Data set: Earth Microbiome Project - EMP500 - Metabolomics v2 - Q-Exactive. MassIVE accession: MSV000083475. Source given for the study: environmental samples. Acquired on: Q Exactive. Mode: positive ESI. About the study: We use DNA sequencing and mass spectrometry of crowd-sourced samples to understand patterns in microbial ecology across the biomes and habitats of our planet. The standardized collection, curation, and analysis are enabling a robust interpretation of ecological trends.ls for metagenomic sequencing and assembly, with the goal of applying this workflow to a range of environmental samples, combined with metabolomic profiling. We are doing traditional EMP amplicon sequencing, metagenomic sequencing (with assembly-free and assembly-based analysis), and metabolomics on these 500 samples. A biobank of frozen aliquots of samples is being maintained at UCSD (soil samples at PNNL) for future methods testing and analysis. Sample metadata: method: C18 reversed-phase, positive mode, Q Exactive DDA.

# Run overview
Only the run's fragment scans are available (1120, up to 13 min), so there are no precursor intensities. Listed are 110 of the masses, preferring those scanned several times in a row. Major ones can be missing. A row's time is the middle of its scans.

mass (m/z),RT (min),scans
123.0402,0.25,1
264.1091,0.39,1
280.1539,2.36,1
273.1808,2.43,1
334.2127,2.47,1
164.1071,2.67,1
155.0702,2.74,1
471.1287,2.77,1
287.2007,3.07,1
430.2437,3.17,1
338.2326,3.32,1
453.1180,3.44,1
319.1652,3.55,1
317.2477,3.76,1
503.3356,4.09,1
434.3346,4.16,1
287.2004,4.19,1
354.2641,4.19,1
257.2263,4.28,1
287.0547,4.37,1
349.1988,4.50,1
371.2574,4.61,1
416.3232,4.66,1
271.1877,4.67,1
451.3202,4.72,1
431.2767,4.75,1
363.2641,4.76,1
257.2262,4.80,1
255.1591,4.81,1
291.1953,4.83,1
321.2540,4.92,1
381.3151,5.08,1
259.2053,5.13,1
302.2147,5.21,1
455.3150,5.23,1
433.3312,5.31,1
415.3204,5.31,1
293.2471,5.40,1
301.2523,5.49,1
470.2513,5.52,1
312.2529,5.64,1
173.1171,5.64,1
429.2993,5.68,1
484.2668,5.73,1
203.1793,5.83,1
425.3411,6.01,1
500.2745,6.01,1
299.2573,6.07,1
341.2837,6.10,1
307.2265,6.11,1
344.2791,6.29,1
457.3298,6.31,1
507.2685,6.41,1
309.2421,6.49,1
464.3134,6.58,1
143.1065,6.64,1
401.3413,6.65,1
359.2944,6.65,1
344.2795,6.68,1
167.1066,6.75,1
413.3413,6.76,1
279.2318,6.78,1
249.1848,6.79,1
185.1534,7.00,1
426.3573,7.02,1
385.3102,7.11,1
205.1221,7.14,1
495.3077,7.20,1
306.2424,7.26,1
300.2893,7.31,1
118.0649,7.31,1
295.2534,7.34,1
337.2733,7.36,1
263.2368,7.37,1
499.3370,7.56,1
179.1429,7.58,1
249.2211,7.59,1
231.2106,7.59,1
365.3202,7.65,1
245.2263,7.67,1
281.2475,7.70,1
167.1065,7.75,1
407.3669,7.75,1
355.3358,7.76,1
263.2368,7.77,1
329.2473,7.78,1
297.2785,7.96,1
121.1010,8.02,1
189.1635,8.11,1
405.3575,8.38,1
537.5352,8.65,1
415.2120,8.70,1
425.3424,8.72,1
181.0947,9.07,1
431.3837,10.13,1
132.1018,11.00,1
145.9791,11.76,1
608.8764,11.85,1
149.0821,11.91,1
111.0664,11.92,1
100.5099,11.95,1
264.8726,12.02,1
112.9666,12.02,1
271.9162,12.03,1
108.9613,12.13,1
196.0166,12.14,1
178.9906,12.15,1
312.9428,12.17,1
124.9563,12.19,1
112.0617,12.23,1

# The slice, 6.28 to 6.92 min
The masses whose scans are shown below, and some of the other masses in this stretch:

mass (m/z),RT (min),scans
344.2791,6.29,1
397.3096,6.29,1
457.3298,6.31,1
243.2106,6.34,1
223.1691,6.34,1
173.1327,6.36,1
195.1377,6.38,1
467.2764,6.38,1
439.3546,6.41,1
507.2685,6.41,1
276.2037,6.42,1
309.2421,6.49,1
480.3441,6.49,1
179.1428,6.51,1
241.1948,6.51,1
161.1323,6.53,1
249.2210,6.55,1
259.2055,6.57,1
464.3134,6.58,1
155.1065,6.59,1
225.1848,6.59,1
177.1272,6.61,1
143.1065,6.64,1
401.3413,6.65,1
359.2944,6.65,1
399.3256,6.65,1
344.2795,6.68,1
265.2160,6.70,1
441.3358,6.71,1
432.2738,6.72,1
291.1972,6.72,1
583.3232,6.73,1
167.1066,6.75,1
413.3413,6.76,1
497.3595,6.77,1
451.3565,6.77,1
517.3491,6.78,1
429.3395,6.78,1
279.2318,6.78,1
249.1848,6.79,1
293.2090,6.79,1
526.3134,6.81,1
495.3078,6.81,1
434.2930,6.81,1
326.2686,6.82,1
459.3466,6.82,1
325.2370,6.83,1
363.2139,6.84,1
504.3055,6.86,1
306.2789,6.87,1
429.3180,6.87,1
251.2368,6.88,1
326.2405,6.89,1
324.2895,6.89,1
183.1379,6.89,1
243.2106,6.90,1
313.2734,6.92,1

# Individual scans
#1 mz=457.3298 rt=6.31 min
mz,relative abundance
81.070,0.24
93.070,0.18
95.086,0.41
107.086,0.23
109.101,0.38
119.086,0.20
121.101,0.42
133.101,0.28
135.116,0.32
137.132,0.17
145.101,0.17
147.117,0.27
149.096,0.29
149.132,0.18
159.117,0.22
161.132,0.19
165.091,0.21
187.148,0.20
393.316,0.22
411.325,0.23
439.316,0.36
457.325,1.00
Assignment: Level 3: related to the [M+H]+ ion of Platanic acid, CC(=O)C1CCC2(C(=O)O)CCC3(C)C(CCC4C5(C)CCC(O)C(C)(C)C5CCC43C)C12, with -H2 (-2.0157 Da). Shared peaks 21, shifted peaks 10. So [M+H]+ of C29H44O4. The link is tentative.
Fragment ions: 81.070: C6H9+ | 93.070: C7H9+ | 95.086: C7H11+ | 107.086: C8H11+ | 109.101: C8H13+ | 119.086: C9H11+ | 133.101: C10H13+ | 137.132: C10H17+ | 145.101: C11H13+ | 147.117: C11H15+ | 149.132: C11H17+ | 159.117: C12H15+ | 161.132: C12H17+ | 187.148: C14H19+ | 393.316: C28H41O+ (CH2O2 + H2O lost) | 411.325: C28H43O2+ (CH2O2 lost)

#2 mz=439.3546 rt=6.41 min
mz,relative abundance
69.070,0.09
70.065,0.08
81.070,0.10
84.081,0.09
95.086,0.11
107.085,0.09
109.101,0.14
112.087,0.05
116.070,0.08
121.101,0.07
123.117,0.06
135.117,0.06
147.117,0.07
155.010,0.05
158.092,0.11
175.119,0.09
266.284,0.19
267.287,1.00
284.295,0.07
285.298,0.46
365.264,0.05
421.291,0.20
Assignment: Fragments with one fitting formula: 158.092 C6H12N3O2+, 147.117 C11H15+, 123.117 C9H15+, 116.070 C5H10NO2+, 112.087 C5H10N3+, 109.101 C8H13+, 107.085 C8H11+, 95.086 C7H11+, 84.081 C5H10N+, 81.070 C6H9+, 70.065 C4H8N+, 69.070 C5H9+.

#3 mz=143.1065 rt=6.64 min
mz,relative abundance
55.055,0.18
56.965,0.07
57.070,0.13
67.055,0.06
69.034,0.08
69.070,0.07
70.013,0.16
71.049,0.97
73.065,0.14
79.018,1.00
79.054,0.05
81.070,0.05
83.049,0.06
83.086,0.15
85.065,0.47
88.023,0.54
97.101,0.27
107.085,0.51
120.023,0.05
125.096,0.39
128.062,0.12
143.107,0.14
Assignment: Likely formula C8H14O2 ([M+H]+, ion C8H15O2+).
Fragment ions: 55.055: C4H7+ (C4H8O2 lost) | 57.070: C4H9+ (C4H6O2 lost) | 67.055: C5H7+ (C3H8O2 lost) | 69.034: C4H5O+ (C4H10O lost) | 69.070: C5H9+ (C3H6O2 lost) | 71.049: C4H7O+ (C4H8O lost) | 73.065: C4H9O+ (C4H6O lost) | 79.054: C6H7+ | 81.070: C6H9+ (C2H6O2 lost) | 83.049: C5H7O+ (C3H8O lost) | 83.086: C6H11+ (C2H4O2 lost) | 85.065: C5H9O+ (C3H6O lost) | 97.101: C7H13+ (CH2O2 lost) | 107.085: C8H11+ (2 H2O lost) | 125.096: C8H13O+ (H2O lost) | 143.107: C8H15O2+ (precursor)

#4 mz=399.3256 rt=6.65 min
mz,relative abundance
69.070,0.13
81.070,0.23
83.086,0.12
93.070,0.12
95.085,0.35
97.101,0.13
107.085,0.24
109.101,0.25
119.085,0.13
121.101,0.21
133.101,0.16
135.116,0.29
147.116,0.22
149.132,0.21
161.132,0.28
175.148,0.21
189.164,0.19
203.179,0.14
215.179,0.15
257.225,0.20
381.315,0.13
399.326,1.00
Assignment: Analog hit: 24(S)-hydroxycholesterol | CC(C)C(O)CCC(C)C1CCC2C3CC=C4CC(O)CCC4(C)C3CCC12C | [M+H-H2O]+ | delta +13.9793 | +O -H2. (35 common, 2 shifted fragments) That gives C27H43O2+. Most simply CH2 oxidized to a carbonyl, position undetermined. The formula is firmer than the structure.
Fragment ions: 69.070: C5H9+ | 81.070: C6H9+ | 83.086: C6H11+ | 93.070: C7H9+ | 95.085: C7H11+ | 97.101: C7H13+ | 107.085: C8H11+ | 109.101: C8H13+ | 119.085: C9H11+ | 133.101: C10H13+ | 147.116: C11H15+ | 149.132: C11H17+ | 161.132: C12H17+ | 175.148: C13H19+ | 189.164: C14H21+ | 203.179: C15H23+ (C12H20O2 lost) | 215.179: C16H23+ (C11H20O2 lost) | 257.225: C19H29+ (C8H14O2 lost) | 381.315: C27H41O+ (H2O lost) | 399.326: C27H43O2+ (precursor)

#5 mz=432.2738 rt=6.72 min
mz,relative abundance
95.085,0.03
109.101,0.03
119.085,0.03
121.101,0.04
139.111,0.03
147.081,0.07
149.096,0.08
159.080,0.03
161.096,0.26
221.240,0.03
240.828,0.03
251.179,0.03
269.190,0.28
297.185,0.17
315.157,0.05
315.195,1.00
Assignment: Likely formula C25H34O5 ([M+NH4]+, ion C25H38NO5+). Class: Prenol lipids.
Fragment ions: 147.081: C10H11O+ | 149.096: C10H13O+ | 161.096: C11H13O+ | 269.190: C19H25O+ (C6H13NO4 lost) | 297.185: C20H25O2+ (C5H13NO3 lost) | 315.195: C20H27O3+ (C5H11NO2 lost)

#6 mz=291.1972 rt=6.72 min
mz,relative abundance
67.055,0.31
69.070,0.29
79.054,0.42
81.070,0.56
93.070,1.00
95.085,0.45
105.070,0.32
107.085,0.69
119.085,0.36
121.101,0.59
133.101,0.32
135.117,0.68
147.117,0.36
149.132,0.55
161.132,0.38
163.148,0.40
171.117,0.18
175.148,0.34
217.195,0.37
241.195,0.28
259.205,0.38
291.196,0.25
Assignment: Fragments with one fitting formula: 171.117 C13H15+, 163.148 C12H19+, 161.132 C12H17+, 149.132 C11H17+, 147.117 C11H15+, 133.101 C10H13+, 119.085 C9H11+, 107.085 C8H11+, 105.070 C8H9+, 95.085 C7H11+, 93.070 C7H9+, 81.070 C6H9+, 79.054 C6H7+, 69.070 C5H9+, 67.055 C5H7+.

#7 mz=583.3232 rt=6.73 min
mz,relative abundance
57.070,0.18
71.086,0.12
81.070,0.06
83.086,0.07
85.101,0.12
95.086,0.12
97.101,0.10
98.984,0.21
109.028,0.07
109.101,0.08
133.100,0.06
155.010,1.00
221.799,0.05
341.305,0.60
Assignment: Probably LPI 18:0, C27H53O12P, as [M+H-H2O]+.
Fragment ions: 57.070: C4H9+ | 71.086: C5H11+ | 81.070: C6H9+ | 83.086: C6H11+ | 85.101: C6H13+ | 95.086: C7H11+ | 97.101: C7H13+ | 98.984: H4O4P+ | 109.028: C6H5O2+ | 109.101: C8H13+ | 155.010: C3H8O5P+ | 341.305: C21H41O3+

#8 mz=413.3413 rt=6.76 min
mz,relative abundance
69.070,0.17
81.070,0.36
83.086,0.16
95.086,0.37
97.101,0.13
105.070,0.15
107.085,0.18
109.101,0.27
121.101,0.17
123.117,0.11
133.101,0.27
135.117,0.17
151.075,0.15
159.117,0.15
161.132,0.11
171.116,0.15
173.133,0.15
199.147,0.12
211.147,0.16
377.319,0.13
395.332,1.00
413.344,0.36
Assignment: Losses from the precursor: H2O to 395.332, 2 H2O to 377.319. Fragments with one fitting formula: 171.116 C13H15+, 161.132 C12H17+, 159.117 C12H15+, 133.101 C10H13+, 123.117 C9H15+, 109.101 C8H13+, 107.085 C8H11+, 105.070 C8H9+, 97.101 C7H13+, 95.086 C7H11+, 83.086 C6H11+, 81.070 C6H9+, 69.070 C5H9+.

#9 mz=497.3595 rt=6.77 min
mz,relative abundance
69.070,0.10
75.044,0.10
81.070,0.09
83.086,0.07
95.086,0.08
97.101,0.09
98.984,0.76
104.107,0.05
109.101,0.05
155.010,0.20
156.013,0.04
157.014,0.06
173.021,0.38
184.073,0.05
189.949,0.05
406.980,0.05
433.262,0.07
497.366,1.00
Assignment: Formula candidates: C25H54O7P+, score 0.61; C30H50NaO4+, score 0.38. If right, neutral C25H53O7P, [M+H]+. Under C25H54O7P+: assigned ions: 173.021 C3H10O6P+, 155.010 C3H8O5P+, 109.101 C8H13+, 98.984 H4O4P+, 97.101 C7H13+, 95.086 C7H11+, 83.086 C6H11+, 81.070 C6H9+, 75.044 C3H7O2+, 69.070 C5H9+.

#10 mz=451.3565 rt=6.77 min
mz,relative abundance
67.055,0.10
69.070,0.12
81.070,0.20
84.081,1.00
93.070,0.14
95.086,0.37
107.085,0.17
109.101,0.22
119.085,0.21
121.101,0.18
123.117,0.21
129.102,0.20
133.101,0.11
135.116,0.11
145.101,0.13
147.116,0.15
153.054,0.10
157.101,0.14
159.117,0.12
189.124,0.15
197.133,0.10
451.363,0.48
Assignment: Fragments with one fitting formula: 159.117 C12H15+, 157.101 C12H13+, 153.054 C8H9O3+, 147.116 C11H15+, 145.101 C11H13+, 133.101 C10H13+, 129.102 C6H13N2O+, 123.117 C9H15+, 119.085 C9H11+, 109.101 C8H13+, 107.085 C8H11+, 95.086 C7H11+, 93.070 C7H9+, 84.081 C5H10N+, 81.070 C6H9+, 69.070 C5H9+, 67.055 C5H7+.

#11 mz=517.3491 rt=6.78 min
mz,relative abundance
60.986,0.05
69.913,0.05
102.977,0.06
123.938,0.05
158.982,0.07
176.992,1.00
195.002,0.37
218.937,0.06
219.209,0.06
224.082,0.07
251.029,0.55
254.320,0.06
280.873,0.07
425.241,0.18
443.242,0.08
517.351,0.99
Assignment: Ion formula probably C29H50NaO6+. This ion alone may not settle the call. Much of the strong signal is not assigned to this ion.

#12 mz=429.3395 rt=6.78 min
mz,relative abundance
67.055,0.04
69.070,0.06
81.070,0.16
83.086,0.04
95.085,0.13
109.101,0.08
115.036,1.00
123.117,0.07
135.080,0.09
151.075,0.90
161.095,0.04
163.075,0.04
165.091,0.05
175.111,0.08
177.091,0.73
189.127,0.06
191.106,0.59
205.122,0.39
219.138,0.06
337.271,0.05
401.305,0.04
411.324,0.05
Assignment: Fragments with one fitting formula: 165.091 C10H13O2+, 151.075 C9H11O2+, 135.080 C9H11O+, 123.117 C9H15+, 109.101 C8H13+, 95.085 C7H11+, 81.070 C6H9+, 69.070 C5H9+.

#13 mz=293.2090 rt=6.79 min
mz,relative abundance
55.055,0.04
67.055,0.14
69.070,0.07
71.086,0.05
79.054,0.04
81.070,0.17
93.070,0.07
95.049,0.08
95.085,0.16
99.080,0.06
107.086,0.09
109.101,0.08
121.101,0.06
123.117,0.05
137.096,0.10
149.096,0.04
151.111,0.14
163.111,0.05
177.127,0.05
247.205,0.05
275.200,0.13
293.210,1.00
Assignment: Fragments with one fitting formula: 163.111 C11H15O+, 151.111 C10H15O+, 149.096 C10H13O+, 137.096 C9H13O+, 123.117 C9H15+, 109.101 C8H13+, 99.080 C6H11O+, 95.085 C7H11+, 95.049 C6H7O+, 93.070 C7H9+, 81.070 C6H9+, 79.054 C6H7+, 71.086 C5H11+, 69.070 C5H9+, 67.055 C5H7+, 55.055 C4H7+.

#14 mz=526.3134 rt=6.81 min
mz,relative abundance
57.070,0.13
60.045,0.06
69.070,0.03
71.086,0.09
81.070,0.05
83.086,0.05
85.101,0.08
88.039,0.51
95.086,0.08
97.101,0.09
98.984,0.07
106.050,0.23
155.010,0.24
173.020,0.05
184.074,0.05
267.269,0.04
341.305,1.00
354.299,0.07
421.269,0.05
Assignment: A weak lead: LPS 18:0, C24H48NO9P, [M+H]+.
Fragment ions: 57.070: C4H9+ | 60.045: C2H6NO+ | 71.086: C5H11+ | 81.070: C6H9+ | 83.086: C6H11+ | 85.101: C6H13+ | 88.039: C3H6NO2+ | 95.086: C7H11+ | 97.101: C7H13+ | 98.984: H4O4P+ | 106.050: C3H8NO3+ | 155.010: C3H8O5P+ | 173.020: C3H10O6P+ | 184.074: C5H15NO4P+ | 341.305: C21H41O3+ (C3H8NO6P lost)

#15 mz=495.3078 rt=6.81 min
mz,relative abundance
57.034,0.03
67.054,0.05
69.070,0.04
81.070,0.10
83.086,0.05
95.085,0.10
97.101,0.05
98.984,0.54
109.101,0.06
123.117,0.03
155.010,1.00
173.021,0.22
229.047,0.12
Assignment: Likely formula C24H47O8P ([M+H]+, ion C24H48O8P+). Class: Glycerophospholipids.
Fragment ions: 67.054: C5H7+ | 69.070: C5H9+ | 81.070: C6H9+ | 83.086: C6H11+ | 95.085: C7H11+ | 97.101: C7H13+ | 98.984: H4O4P+ | 109.101: C8H13+ | 155.010: C3H8O5P+ | 173.021: C3H10O6P+ | 229.047: C6H14O7P+

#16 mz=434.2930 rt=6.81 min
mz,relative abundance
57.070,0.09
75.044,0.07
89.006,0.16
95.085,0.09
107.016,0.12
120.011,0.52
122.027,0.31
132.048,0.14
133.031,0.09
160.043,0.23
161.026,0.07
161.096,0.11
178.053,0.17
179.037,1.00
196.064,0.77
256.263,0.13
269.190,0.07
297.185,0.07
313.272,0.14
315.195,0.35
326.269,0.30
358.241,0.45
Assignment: Tentatively CCCCCCCCCCCCCCCC(=O)NC(CSCC(O)CO)C(=O)O or a related isomer (C22H43NO5S, [M+H]+). Class: Carboxylic acids and derivatives.
Fragment ions: 57.070: C4H9+ | 75.044: C3H7O2+ | 89.006: C3H5OS+ | 95.085: C7H11+ | 107.016: C3H7O2S+ | 120.011: C3H6NO2S+ | 122.027: C3H8NO2S+ | 132.048: C5H10NOS+ | 133.031: C5H9O2S+ | 160.043: C6H10NO2S+ | 161.026: C6H9O3S+ | 161.096: C11H13O+ | 178.053: C6H12NO3S+ | 179.037: C6H11O4S+ | 196.064: C6H14NO4S+ | 256.263: C16H34NO+ (C6H10O4S lost) | 269.190: C19H25O+ | 326.269: C19H36NO3+ (C3H8O2S lost) | 358.241: C19H36NO3S+ (C3H8O2 lost)

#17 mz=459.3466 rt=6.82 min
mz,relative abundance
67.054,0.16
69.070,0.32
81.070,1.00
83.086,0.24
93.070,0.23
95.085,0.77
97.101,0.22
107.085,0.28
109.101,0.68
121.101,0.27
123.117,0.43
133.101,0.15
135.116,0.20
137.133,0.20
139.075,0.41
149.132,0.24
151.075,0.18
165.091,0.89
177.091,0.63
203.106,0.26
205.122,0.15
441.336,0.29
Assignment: The ion is C29H47O4+. A better scan would help confirm this.
Fragment ions: 67.054: C5H7+ | 69.070: C5H9+ | 81.070: C6H9+ | 83.086: C6H11+ | 93.070: C7H9+ | 95.085: C7H11+ | 97.101: C7H13+ | 107.085: C8H11+ | 109.101: C8H13+ | 123.117: C9H15+ | 133.101: C10H13+ | 137.133: C10H17+ | 139.075: C8H11O2+ | 149.132: C11H17+ | 151.075: C9H11O2+ | 165.091: C10H13O2+ | 177.091: C11H13O2+ | 203.106: C13H15O2+ | 205.122: C13H17O2+ | 441.336: C29H45O3+ (H2O lost)

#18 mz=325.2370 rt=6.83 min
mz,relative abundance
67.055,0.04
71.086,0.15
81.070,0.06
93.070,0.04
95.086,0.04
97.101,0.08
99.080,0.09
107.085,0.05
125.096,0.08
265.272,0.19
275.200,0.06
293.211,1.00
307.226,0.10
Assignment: A weak lead: FA 18:3;O2 methyl ester, C19H32O4, [M+H]+.
Fragment ions: 67.055: C5H7+ | 71.086: C5H11+ | 81.070: C6H9+ | 95.086: C7H11+ | 97.101: C7H13+ | 99.080: C6H11O+ | 107.085: C8H11+ | 125.096: C8H13O+ | 275.200: C18H27O2+ | 293.211: C18H29O3+ (CH4O lost) | 307.226: C19H31O3+ (H2O lost)

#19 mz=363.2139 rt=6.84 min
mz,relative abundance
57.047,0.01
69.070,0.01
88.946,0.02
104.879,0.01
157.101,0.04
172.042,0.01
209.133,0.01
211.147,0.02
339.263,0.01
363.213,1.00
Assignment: Likely formula C19H32O5 ([M+Na]+, ion C19H32NaO5+). This ion alone may not settle the call.
Fragment ions: 69.070: C5H9+ | 157.101: C12H13+ | 209.133: C16H17+ | 363.213: C19H32NaO5+ (precursor)

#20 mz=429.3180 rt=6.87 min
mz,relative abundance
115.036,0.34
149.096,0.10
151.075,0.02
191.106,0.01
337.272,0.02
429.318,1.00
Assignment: Likely formula C22H46O6 ([M+Na]+, ion C22H46NaO6+).
Fragment ions: 115.036: C3H8NaO3+ | 149.096: C10H13O+ | 151.075: C9H11O2+ | 337.272: C19H38NaO3+ (C3H8O3 lost) | 429.318: C22H46NaO6+ (precursor)

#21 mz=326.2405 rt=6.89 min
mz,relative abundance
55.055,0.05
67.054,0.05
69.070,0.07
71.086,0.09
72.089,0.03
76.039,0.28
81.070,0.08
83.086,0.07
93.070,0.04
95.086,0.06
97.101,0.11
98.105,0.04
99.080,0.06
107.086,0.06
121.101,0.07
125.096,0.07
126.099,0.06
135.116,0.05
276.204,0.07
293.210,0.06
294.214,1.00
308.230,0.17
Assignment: The ion is C19H33O4+. What was isolated is the M+1 isotope of that ion.

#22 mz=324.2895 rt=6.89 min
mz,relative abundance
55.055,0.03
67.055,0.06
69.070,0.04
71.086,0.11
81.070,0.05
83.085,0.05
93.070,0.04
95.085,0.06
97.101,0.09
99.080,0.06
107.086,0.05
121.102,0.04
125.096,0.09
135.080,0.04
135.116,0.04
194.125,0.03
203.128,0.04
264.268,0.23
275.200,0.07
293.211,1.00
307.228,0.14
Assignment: Ion formula probably C20H38NO2+. Much of the strong signal is not assigned to this ion.

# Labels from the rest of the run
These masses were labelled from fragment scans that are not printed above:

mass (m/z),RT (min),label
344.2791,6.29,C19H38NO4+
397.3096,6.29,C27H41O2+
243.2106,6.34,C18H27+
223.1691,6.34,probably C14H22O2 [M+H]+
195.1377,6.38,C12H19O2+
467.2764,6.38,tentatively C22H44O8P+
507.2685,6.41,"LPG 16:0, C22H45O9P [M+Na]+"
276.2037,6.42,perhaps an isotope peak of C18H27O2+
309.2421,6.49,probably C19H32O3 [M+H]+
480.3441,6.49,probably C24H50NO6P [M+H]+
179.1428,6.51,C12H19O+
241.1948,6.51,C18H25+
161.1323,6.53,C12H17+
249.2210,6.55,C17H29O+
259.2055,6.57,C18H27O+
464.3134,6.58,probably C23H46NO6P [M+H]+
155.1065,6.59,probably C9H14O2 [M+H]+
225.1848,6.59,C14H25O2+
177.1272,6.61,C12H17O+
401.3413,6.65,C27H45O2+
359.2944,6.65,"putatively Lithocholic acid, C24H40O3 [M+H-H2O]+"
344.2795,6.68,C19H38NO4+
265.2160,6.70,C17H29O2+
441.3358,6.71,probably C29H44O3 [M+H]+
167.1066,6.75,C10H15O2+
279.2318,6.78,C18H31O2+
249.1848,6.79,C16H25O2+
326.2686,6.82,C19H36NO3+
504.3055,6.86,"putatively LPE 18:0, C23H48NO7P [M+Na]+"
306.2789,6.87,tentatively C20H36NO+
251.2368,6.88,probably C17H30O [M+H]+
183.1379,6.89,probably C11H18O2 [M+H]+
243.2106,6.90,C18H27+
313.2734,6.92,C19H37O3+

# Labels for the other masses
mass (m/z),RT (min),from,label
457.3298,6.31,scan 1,probably C29H44O4 [M+H]+
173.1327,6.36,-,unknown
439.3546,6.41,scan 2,unknown
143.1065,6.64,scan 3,probably C8H14O2 [M+H]+
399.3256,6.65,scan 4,C27H43O2+
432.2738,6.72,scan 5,probably C25H34O5 [M+NH4]+
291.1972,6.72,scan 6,unknown
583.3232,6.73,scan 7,"likely LPI 18:0, C27H53O12P [M+H-H2O]+"
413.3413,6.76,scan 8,unknown
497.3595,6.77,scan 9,unknown
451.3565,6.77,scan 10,unknown
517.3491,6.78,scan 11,tentatively C29H50NaO6+ (the spectrum may be mixed)
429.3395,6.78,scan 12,unknown
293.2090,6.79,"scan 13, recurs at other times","unknown (perhaps background, or a peak's tail)"
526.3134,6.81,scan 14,"tentatively LPS 18:0, C24H48NO9P [M+H]+"
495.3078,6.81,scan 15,probably C24H47O8P [M+H]+
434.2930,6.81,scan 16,"tentatively CCCCCCCCCCCCCCCC(=O)NC(CSCC(O)CO)C(=O)O or an isomer, C22H43NO5S [M+H]+"
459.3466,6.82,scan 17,probably C29H47O4+
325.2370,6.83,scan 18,"tentatively FA 18:3;O2 methyl ester, C19H32O4 [M+H]+"
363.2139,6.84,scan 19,probably C19H32O5 [M+Na]+
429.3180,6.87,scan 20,probably C22H46O6 [M+Na]+
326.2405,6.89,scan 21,perhaps an isotope peak of C19H33O4+
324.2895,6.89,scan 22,tentatively C20H38NO2+ (the spectrum may be mixed)